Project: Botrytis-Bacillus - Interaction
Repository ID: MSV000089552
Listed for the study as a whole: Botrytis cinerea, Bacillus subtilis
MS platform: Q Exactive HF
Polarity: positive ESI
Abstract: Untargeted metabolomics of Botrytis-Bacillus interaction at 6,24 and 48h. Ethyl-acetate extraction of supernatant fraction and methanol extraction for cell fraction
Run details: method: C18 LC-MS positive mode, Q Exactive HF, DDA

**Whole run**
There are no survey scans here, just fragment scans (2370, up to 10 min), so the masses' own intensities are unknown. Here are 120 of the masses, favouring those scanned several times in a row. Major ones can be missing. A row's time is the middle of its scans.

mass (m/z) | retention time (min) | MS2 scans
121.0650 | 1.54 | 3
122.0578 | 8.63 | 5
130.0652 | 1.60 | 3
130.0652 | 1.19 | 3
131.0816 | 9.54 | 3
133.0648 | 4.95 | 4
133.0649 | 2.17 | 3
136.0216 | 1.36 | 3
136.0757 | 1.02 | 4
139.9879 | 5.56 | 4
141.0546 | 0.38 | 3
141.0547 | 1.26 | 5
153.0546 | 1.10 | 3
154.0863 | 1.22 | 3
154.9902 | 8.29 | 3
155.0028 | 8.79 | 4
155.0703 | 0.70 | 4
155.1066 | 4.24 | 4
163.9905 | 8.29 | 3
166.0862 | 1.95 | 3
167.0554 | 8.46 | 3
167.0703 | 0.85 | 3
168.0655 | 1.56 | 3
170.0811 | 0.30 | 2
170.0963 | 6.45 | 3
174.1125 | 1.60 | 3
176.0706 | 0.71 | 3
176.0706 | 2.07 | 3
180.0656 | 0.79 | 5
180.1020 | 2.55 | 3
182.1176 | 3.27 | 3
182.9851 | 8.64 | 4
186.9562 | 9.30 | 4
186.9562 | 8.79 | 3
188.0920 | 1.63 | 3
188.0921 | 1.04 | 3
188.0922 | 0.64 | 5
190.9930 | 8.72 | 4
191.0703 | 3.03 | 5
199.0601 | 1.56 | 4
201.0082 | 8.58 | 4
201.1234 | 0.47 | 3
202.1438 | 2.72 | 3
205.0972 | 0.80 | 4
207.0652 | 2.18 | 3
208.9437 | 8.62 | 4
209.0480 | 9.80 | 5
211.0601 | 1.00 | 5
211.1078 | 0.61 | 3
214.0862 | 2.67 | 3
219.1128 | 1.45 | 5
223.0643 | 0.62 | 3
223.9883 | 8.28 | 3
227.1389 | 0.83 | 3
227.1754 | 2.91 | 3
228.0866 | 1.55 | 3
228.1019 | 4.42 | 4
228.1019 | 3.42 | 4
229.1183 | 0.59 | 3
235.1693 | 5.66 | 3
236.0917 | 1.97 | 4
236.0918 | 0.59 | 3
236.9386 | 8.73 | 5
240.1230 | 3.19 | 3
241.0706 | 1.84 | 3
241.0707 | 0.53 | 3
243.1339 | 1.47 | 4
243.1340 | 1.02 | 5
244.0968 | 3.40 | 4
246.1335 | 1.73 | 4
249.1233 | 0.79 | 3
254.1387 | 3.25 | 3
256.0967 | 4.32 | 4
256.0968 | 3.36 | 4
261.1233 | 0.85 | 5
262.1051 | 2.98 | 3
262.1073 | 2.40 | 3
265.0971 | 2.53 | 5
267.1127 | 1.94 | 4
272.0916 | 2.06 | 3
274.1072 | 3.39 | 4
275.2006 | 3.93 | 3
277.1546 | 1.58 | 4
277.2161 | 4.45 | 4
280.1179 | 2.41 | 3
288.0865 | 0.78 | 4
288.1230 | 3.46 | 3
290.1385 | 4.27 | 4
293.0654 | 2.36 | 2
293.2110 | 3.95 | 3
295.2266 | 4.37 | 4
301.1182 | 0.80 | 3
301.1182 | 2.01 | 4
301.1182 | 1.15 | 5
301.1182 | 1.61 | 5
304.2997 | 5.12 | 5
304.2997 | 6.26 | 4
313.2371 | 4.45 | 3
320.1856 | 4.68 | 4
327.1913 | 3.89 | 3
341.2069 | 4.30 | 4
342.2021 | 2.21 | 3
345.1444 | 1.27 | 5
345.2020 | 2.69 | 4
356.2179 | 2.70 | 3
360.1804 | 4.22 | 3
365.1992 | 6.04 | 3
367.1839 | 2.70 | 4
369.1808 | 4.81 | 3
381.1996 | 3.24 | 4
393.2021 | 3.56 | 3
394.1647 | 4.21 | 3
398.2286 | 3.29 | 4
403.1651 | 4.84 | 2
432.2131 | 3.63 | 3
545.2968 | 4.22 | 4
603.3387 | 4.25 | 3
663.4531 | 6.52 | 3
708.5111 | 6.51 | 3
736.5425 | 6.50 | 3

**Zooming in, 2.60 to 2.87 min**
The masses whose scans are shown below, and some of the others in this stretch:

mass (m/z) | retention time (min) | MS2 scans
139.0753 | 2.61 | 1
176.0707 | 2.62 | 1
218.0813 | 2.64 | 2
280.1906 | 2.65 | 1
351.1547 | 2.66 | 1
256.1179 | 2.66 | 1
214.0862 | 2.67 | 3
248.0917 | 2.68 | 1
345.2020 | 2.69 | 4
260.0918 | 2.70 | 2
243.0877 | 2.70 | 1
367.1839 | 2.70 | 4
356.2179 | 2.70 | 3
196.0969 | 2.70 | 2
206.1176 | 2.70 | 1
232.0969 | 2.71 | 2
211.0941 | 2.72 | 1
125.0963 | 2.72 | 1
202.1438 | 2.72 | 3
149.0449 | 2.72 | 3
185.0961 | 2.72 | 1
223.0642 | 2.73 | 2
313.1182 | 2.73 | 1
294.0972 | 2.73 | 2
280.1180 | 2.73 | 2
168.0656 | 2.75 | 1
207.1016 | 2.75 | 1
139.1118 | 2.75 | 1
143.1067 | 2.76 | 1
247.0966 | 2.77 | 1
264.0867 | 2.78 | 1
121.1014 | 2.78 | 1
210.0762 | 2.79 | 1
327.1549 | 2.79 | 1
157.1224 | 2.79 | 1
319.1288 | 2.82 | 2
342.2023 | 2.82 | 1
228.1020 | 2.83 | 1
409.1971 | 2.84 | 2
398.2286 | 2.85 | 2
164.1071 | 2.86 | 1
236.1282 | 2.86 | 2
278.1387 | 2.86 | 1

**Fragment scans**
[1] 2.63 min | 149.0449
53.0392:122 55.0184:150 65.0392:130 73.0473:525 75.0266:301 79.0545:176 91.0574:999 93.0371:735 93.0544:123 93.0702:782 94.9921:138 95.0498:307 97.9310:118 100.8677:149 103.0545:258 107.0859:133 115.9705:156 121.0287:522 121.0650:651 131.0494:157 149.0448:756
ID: Fragments with one fitting formula: 95.0498 C6H7O+, 93.0544 C3H9O3+, 79.0545 C6H7+, 55.0184 C3H3O+.

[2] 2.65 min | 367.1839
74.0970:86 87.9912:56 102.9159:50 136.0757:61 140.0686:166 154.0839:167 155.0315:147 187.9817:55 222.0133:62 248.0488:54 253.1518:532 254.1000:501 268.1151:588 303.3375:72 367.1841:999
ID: Ion C16H28N2NaO6+, likely [M+Na]+ of C16H28N2O6; structure open. (p = 0.97). Likely class: Carboxylic acids and derivatives.
Candidates for C16H28N2O6 [M+Na]+, with the chance of each:
CC(C)CC(NC(=O)CCCC(=O)O)C(=O)NC(C(=O)O)C(C)C (in silico) (0.07)
CC(C)CC(NC(=O)C(NC(=O)CCCC(=O)O)C(C)C)C(=O)O (in silico) (0.03)
other (0.90)
Annotated peaks:
367.1841 C16H28N2NaO6+ (precursor)
254.1000 C10H17NNaO5+
155.0315 C5H8NaO4+
154.0839 C6H13NNaO2+
140.0686 C5H11NNaO2+
136.0757 C8H10NO+
74.0970 C4H12N+

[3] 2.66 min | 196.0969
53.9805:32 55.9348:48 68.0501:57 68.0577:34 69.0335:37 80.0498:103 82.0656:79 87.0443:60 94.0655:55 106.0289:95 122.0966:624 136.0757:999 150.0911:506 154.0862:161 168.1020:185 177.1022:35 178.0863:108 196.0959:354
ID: Ion C10H14NO3+, likely [M+H]+ of C10H13NO3; structure open. (p = 0.79).
Candidates for C10H13NO3 [M+H]+, with the chance of each:
3-(5-formyl-2,4-dimethyl-1H-pyrrol-3-yl)propanoic acid, Cc1[nH]c(C=O)c(C)c1CCC(=O)O (0.07)
2-(2-formylpyrrol-1-yl)-3-methylbutanoic acid, CC(C)C(C(=O)O)n1cccc1C=O (0.05)
4-(2-formyl-5-methylpyrrol-1-yl)butanoic acid, Cc1ccc(C=O)n1CCCC(=O)O (0.03)
other (0.85)
Annotated peaks:
196.0959 C10H14NO3+ (precursor)
178.0863 C10H12NO2+ (H2O lost)
168.1020 C9H14NO2+ (CO lost)
154.0862 C8H12NO2+ (C2H2O lost)
150.0911 C9H12NO+ (CH2O2 lost)
136.0757 C8H10NO+ (C2H4O2 lost)
122.0966 C8H12N+ (C2H2O3 lost)
106.0289 C6H4NO+ (C4H10O2 lost)
94.0655 C6H8N+
87.0443 C4H7O2+
82.0656 C5H8N+
80.0498 C5H6N+
68.0501 C4H6N+

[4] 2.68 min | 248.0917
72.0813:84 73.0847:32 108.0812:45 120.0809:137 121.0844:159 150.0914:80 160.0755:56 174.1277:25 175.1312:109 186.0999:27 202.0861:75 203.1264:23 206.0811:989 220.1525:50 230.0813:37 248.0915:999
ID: Best ion formula, uncertain: C13H14NO4+. (p = 0.73).
Annotated peaks:
248.0915 C13H14NO4+ (precursor)
206.0811 C11H12NO3+ (C2H2O lost)
202.0861 C12H12NO2+ (CH2O2 lost)
160.0755 C10H10NO+ (C3H4O3 lost)
150.0914 C9H12NO+ (C4H2O3 lost)
120.0809 C8H10N+
108.0812 C7H10N+

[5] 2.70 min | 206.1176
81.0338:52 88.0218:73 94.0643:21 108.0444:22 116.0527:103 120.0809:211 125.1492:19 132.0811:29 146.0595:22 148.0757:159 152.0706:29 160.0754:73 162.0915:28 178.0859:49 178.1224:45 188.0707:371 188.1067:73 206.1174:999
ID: The ion is C12H16NO2+. (p = 0.94).
Annotated peaks:
206.1174 C12H16NO2+ (precursor)
188.1067 C12H14NO+ (H2O lost)
178.1224 C11H16NO+ (CO lost)
178.0859 C10H12NO2+ (C2H4 lost)
162.0915 C10H12NO+ (C2H4O lost)
160.0754 C10H10NO+ (C2H6O lost)
152.0706 C8H10NO2+ (C4H6 lost)
148.0757 C9H10NO+ (C3H6O lost)
146.0595 C9H8NO+ (C3H8O lost)
132.0811 C9H10N+ (C3H6O2 lost)
120.0809 C8H10N+ (C4H6O2 lost)
108.0444 C6H6NO+ (C6H10O lost)
81.0338 C5H5O+

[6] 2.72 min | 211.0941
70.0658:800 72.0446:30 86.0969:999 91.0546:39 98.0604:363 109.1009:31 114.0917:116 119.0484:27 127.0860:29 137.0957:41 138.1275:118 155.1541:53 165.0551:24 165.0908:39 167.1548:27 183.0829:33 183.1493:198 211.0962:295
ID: Fragments with one fitting formula: 70.0658 C4H8N+. Often a marker: 70.0658 (proline immonium); isomers are possible.

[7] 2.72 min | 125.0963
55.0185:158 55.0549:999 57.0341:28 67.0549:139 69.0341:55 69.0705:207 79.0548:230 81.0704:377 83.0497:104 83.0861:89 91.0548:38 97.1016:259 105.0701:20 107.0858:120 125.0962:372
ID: Ion C8H13O+, likely [M+H]+ of C8H12O; structure open. (p = 0.78).
Annotated peaks:
125.0962 C8H13O+ (precursor)
107.0858 C8H11+ (H2O lost)
97.1016 C7H13+ (CO lost)
83.0861 C6H11+ (C2H2O lost)
83.0497 C5H7O+ (C3H6 lost)
81.0704 C6H9+ (C2H4O lost)
79.0548 C6H7+ (C2H6O lost)
69.0705 C5H9+ (C3H4O lost)
69.0341 C4H5O+ (C4H8 lost)
67.0549 C5H7+ (C3H6O lost)
55.0549 C4H7+ (C4H6O lost)
55.0185 C3H3O+ (C5H10 lost)

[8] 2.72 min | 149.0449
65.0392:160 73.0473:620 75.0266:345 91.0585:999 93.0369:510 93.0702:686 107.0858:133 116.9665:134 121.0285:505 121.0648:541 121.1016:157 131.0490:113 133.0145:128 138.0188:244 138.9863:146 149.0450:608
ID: No confident match or formula.

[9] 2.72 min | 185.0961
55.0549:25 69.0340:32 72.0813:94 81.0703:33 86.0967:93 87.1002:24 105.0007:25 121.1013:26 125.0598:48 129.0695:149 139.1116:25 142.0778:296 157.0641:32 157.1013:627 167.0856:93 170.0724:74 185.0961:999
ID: Neutral losses: H2O to 167.0856, CO to 157.1013. Fragments with one fitting formula: 157.1013 C12H13+, 69.0340 C4H5O+.

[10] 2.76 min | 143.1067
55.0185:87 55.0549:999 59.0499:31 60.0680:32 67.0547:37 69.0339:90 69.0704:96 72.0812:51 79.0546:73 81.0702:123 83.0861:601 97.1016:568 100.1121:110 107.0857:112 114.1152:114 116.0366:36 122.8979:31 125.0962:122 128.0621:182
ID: [M+H]+ of C8H14O2; a weak lead is gamma-Octanolactone, CCCCC1CCC(=O)O1 or something close to it. (p = 0.65). Likely class: Lactones.
Candidates for C8H14O2 [M+H]+, with the chance of each:
gamma-Octanolactone, CCCCC1CCC(=O)O1 (0.48)
CCCC1CCCC(=O)O1 (0.17)
other (0.35)
Annotated peaks:
125.0962 C8H13O+ (H2O lost)
107.0857 C8H11+ (2 H2O lost)
97.1016 C7H13+ (CH2O2 lost)
83.0861 C6H11+ (C2H4O2 lost)
81.0702 C6H9+ (C2H6O2 lost)
79.0546 C6H7+
69.0704 C5H9+ (C3H6O2 lost)
69.0339 C4H5O+ (C4H10O lost)
55.0549 C4H7+ (C4H8O2 lost)
55.0185 C3H3O+ (C5H12O lost)

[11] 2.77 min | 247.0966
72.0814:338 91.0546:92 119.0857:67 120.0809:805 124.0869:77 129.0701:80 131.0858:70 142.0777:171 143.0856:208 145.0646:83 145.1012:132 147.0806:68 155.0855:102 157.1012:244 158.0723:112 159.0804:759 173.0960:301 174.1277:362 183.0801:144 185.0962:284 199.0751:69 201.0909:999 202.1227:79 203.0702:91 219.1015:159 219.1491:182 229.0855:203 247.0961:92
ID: Neutral losses: H2O to 229.0855, CO to 219.1015, CH2O2 to 201.0909, C2H2O3 to 173.0960. Fragments with one fitting formula: 159.0804 C11H11O+, 157.1012 C12H13+, 155.0855 C12H11+, 145.1012 C11H13+, 143.0856 C11H11+, 131.0858 C10H11+, 129.0701 C10H9+, 124.0869 C6H10N3+, 119.0857 C9H11+, 91.0546 C7H7+, 72.0814 C4H10N+.

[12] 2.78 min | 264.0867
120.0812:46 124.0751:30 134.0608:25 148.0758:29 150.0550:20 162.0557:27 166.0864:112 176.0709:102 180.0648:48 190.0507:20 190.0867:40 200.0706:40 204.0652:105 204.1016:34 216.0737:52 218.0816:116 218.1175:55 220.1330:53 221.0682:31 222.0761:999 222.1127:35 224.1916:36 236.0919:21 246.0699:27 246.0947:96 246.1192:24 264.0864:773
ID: Ion C13H14NO5+, likely [M+H]+ of C13H13NO5; structure open. (p = 0.85).
Annotated peaks:
264.0864 C13H14NO5+ (precursor)
222.0761 C11H12NO4+ (C2H2O lost)
218.0816 C12H12NO3+ (CH2O2 lost)
204.0652 C11H10NO3+ (C2H4O2 lost)
176.0709 C10H10NO2+ (C3H4O3 lost)
166.0864 C9H12NO2+ (C4H2O3 lost)
120.0812 C8H10N+

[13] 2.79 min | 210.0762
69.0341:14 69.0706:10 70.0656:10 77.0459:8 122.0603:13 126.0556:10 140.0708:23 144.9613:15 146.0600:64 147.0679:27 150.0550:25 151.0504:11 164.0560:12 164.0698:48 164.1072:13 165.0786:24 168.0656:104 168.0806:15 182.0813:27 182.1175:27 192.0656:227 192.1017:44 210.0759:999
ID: Ion C10H12NO4+, likely [M+H]+ of C10H11NO4; structure open. (p = 0.85).
Annotated peaks:
210.0759 C10H12NO4+ (precursor)
192.0656 C10H10NO3+ (H2O lost)
182.0813 C9H12NO3+ (CO lost)
168.0656 C8H10NO3+ (C2H2O lost)
165.0786 C9H11NO2+•
150.0550 C8H8NO2+ (C2H4O2 lost)
147.0679 C9H9NO+•
146.0600 C9H8NO+ (CH2O2 + H2O lost)
140.0708 C7H10NO2+ (C3H2O2 lost)
126.0556 C6H8NO2+ (C4H4O2 lost)
122.0603 C7H8NO+ (C3H4O3 lost)
70.0656 C4H8N+
69.0706 C5H9+
69.0341 C4H5O+

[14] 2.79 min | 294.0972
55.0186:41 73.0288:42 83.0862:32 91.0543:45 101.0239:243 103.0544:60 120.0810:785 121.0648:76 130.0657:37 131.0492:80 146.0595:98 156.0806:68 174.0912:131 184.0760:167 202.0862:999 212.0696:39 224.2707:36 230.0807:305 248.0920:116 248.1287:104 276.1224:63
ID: Ion C14H16NO6+, likely [M+H]+ of C14H15NO6; structure open. (p = 1.00). Likely class: Carboxylic acids and derivatives.
Candidates for C14H15NO6 [M+H]+, with the chance of each:
O=C(O)CCC(=O)C(=O)NC(Cc1ccccc1)C(=O)O (in silico) (0.19)
O=C(CCC(=O)C(=O)O)NC(Cc1ccccc1)C(=O)O (in silico) (0.03)
other (0.78)
Annotated peaks:
248.0920 C13H14NO4+ (CH2O2 lost)
230.0807 C13H12NO3+ (CH2O2 + H2O lost)
202.0862 C12H12NO2+ (C2H4O4 lost)
184.0760 C12H10NO+
174.0912 C11H12NO+
156.0806 C11H10N+
146.0595 C9H8NO+
131.0492 C9H7O+
121.0648 C8H9O+
120.0810 C8H10N+
103.0544 C8H7+
101.0239 C4H5O3+
91.0543 C7H7+
73.0288 C3H5O2+
55.0186 C3H3O+

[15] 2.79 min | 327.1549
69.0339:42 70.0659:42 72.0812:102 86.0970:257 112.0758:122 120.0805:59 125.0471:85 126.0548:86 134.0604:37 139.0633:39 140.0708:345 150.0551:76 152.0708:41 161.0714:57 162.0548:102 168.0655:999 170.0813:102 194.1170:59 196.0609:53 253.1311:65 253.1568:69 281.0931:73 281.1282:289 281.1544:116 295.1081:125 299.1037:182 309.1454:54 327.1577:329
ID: Ion C15H23N2O6+, likely [M+H]+ of C15H22N2O6; structure open. (p = 0.93). Likely class: Carboxylic acids and derivatives.
Annotated peaks:
327.1577 C15H23N2O6+ (precursor)
309.1454 C15H21N2O5+ (H2O lost)
196.0609 C9H10NO4+
194.1170 C11H16NO2+
170.0813 C8H12NO3+
168.0655 C8H10NO3+
162.0548 C9H8NO2+
161.0714 C9H9N2O+
152.0708 C8H10NO2+
150.0551 C8H8NO2+
140.0708 C7H10NO2+
126.0548 C6H8NO2+
120.0805 C8H10N+
112.0758 C6H10NO+
86.0970 C5H12N+
72.0812 C4H10N+
70.0659 C4H8N+
69.0339 C4H5O+

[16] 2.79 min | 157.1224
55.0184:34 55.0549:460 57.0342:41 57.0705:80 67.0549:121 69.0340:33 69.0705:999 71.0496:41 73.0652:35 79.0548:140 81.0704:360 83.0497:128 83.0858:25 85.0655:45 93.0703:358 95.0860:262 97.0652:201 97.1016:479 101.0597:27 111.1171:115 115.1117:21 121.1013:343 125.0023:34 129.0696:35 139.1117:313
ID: Ion C9H17O2+, likely [M+H]+ of C9H16O2; structure open. (p = 0.94). Likely class: Lactones.
Candidates for C9H16O2 [M+H]+, with the chance of each:
Hept-trans-2-en-1-yl acetate, CCCCC=CCOC(C)=O (0.03)
hex-2-en-1-yl propanoate, CCCC=CCOC(=O)CC (0.03)
Delta-nonalactone, CCCCC1CCCC(=O)O1 (0.03)
Allyl hexanoate, C=CCOC(=O)CCCCC (0.03)
other (0.88)
Annotated peaks:
139.1117 C9H15O+ (H2O lost)
121.1013 C9H13+ (2 H2O lost)
111.1171 C8H15+ (CH2O2 lost)
97.1016 C7H13+ (C2H4O2 lost)
97.0652 C6H9O+ (C3H8O lost)
95.0860 C7H11+ (C2H6O2 lost)
93.0703 C7H9+
85.0655 C5H9O+ (C4H8O lost)
83.0497 C5H7O+ (C4H10O lost)
81.0704 C6H9+ (C3H8O2 lost)
79.0548 C6H7+
71.0496 C4H7O+ (C5H10O lost)
69.0705 C5H9+ (C4H8O2 lost)
67.0549 C5H7+ (C4H10O2 lost)
57.0705 C4H9+
57.0342 C3H5O+
55.0549 C4H7+

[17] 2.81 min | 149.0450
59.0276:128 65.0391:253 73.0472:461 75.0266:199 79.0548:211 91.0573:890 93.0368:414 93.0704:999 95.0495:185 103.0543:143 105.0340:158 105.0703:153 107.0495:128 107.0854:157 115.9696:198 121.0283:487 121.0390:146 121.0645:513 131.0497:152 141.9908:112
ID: Fragments with one fitting formula: 121.0283 C7H5O2+, 95.0495 C6H7O+, 79.0548 C6H7+.

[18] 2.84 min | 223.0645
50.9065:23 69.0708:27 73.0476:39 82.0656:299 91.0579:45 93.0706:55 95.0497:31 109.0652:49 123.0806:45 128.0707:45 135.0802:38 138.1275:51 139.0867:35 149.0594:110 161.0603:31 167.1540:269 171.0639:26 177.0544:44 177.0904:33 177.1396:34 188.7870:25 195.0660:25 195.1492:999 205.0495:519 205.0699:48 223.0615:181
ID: Likely siloxane background ion. This scan alone may not settle the call. (p = 0.80)

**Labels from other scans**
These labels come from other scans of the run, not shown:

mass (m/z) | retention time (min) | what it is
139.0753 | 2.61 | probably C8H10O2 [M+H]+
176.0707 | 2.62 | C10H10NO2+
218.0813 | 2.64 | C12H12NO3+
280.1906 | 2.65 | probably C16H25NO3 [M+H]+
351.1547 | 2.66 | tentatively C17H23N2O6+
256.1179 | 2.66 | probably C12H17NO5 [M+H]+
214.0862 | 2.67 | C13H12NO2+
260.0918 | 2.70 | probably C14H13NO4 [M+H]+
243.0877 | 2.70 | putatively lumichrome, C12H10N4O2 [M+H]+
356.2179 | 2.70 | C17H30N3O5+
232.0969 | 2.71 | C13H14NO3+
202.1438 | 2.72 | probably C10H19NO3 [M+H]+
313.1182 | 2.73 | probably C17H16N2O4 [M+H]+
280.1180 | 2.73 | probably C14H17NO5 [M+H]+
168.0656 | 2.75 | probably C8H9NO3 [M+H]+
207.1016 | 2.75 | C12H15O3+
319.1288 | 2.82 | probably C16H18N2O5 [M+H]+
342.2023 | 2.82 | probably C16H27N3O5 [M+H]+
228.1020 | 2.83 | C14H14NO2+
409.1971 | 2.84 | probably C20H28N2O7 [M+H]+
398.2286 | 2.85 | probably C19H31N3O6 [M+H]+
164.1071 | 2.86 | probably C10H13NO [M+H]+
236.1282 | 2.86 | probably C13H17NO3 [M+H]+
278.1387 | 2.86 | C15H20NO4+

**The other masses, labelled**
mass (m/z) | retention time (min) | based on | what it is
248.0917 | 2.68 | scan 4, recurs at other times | tentatively C13H14NO4+ (perhaps background, or a peak's tail)
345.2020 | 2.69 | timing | probably [M+H]+ of the molecule that gives 367.1839 (C16H28N2O6)
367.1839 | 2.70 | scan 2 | probably C16H28N2O6 [M+Na]+
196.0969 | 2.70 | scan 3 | probably C10H13NO3 [M+H]+
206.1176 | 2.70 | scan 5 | C12H16NO2+
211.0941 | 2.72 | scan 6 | unknown
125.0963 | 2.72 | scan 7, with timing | probably [M+H-H2O]+ of the molecule that gives 143.1067 (tentatively gamma-Octanolactone or an isomer)
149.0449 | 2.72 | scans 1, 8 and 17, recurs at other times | unknown (perhaps background, or a peak's tail)
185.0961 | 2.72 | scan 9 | unknown
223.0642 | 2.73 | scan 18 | probably a siloxane background ion
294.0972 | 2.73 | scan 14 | probably C14H15NO6 [M+H]+
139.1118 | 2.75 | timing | probably [M+H-H2O]+ of the molecule that gives 157.1224 (C9H16O2)
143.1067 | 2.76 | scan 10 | tentatively gamma-Octanolactone or an isomer, C8H14O2 [M+H]+
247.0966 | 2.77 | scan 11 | unknown
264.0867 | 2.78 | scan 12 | probably C13H13NO5 [M+H]+
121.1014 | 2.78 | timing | probably [M+H-2H2O]+ of the molecule that gives 157.1224 (C9H16O2)
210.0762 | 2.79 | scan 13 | probably C10H11NO4 [M+H]+
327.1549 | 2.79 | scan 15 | probably C15H22N2O6 [M+H]+
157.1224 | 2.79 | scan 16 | probably C9H16O2 [M+H]+

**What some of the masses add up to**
- At 2.70 min, 2 masses probably come from one molecule, C16H28N2O6: 367.1839 [M+Na]+ and 345.2020 [M+H]+.
- At 2.76 min, 2 masses probably come from one molecule, tentatively gamma-Octanolactone or an isomer (C8H14O2): 143.1067 [M+H]+ and 125.0963 [M+H-H2O]+.
- At 2.79 min, 3 masses probably come from one molecule, C9H16O2: 157.1224 [M+H]+, 139.1118 [M+H-H2O]+ and 121.1014 [M+H-2H2O]+.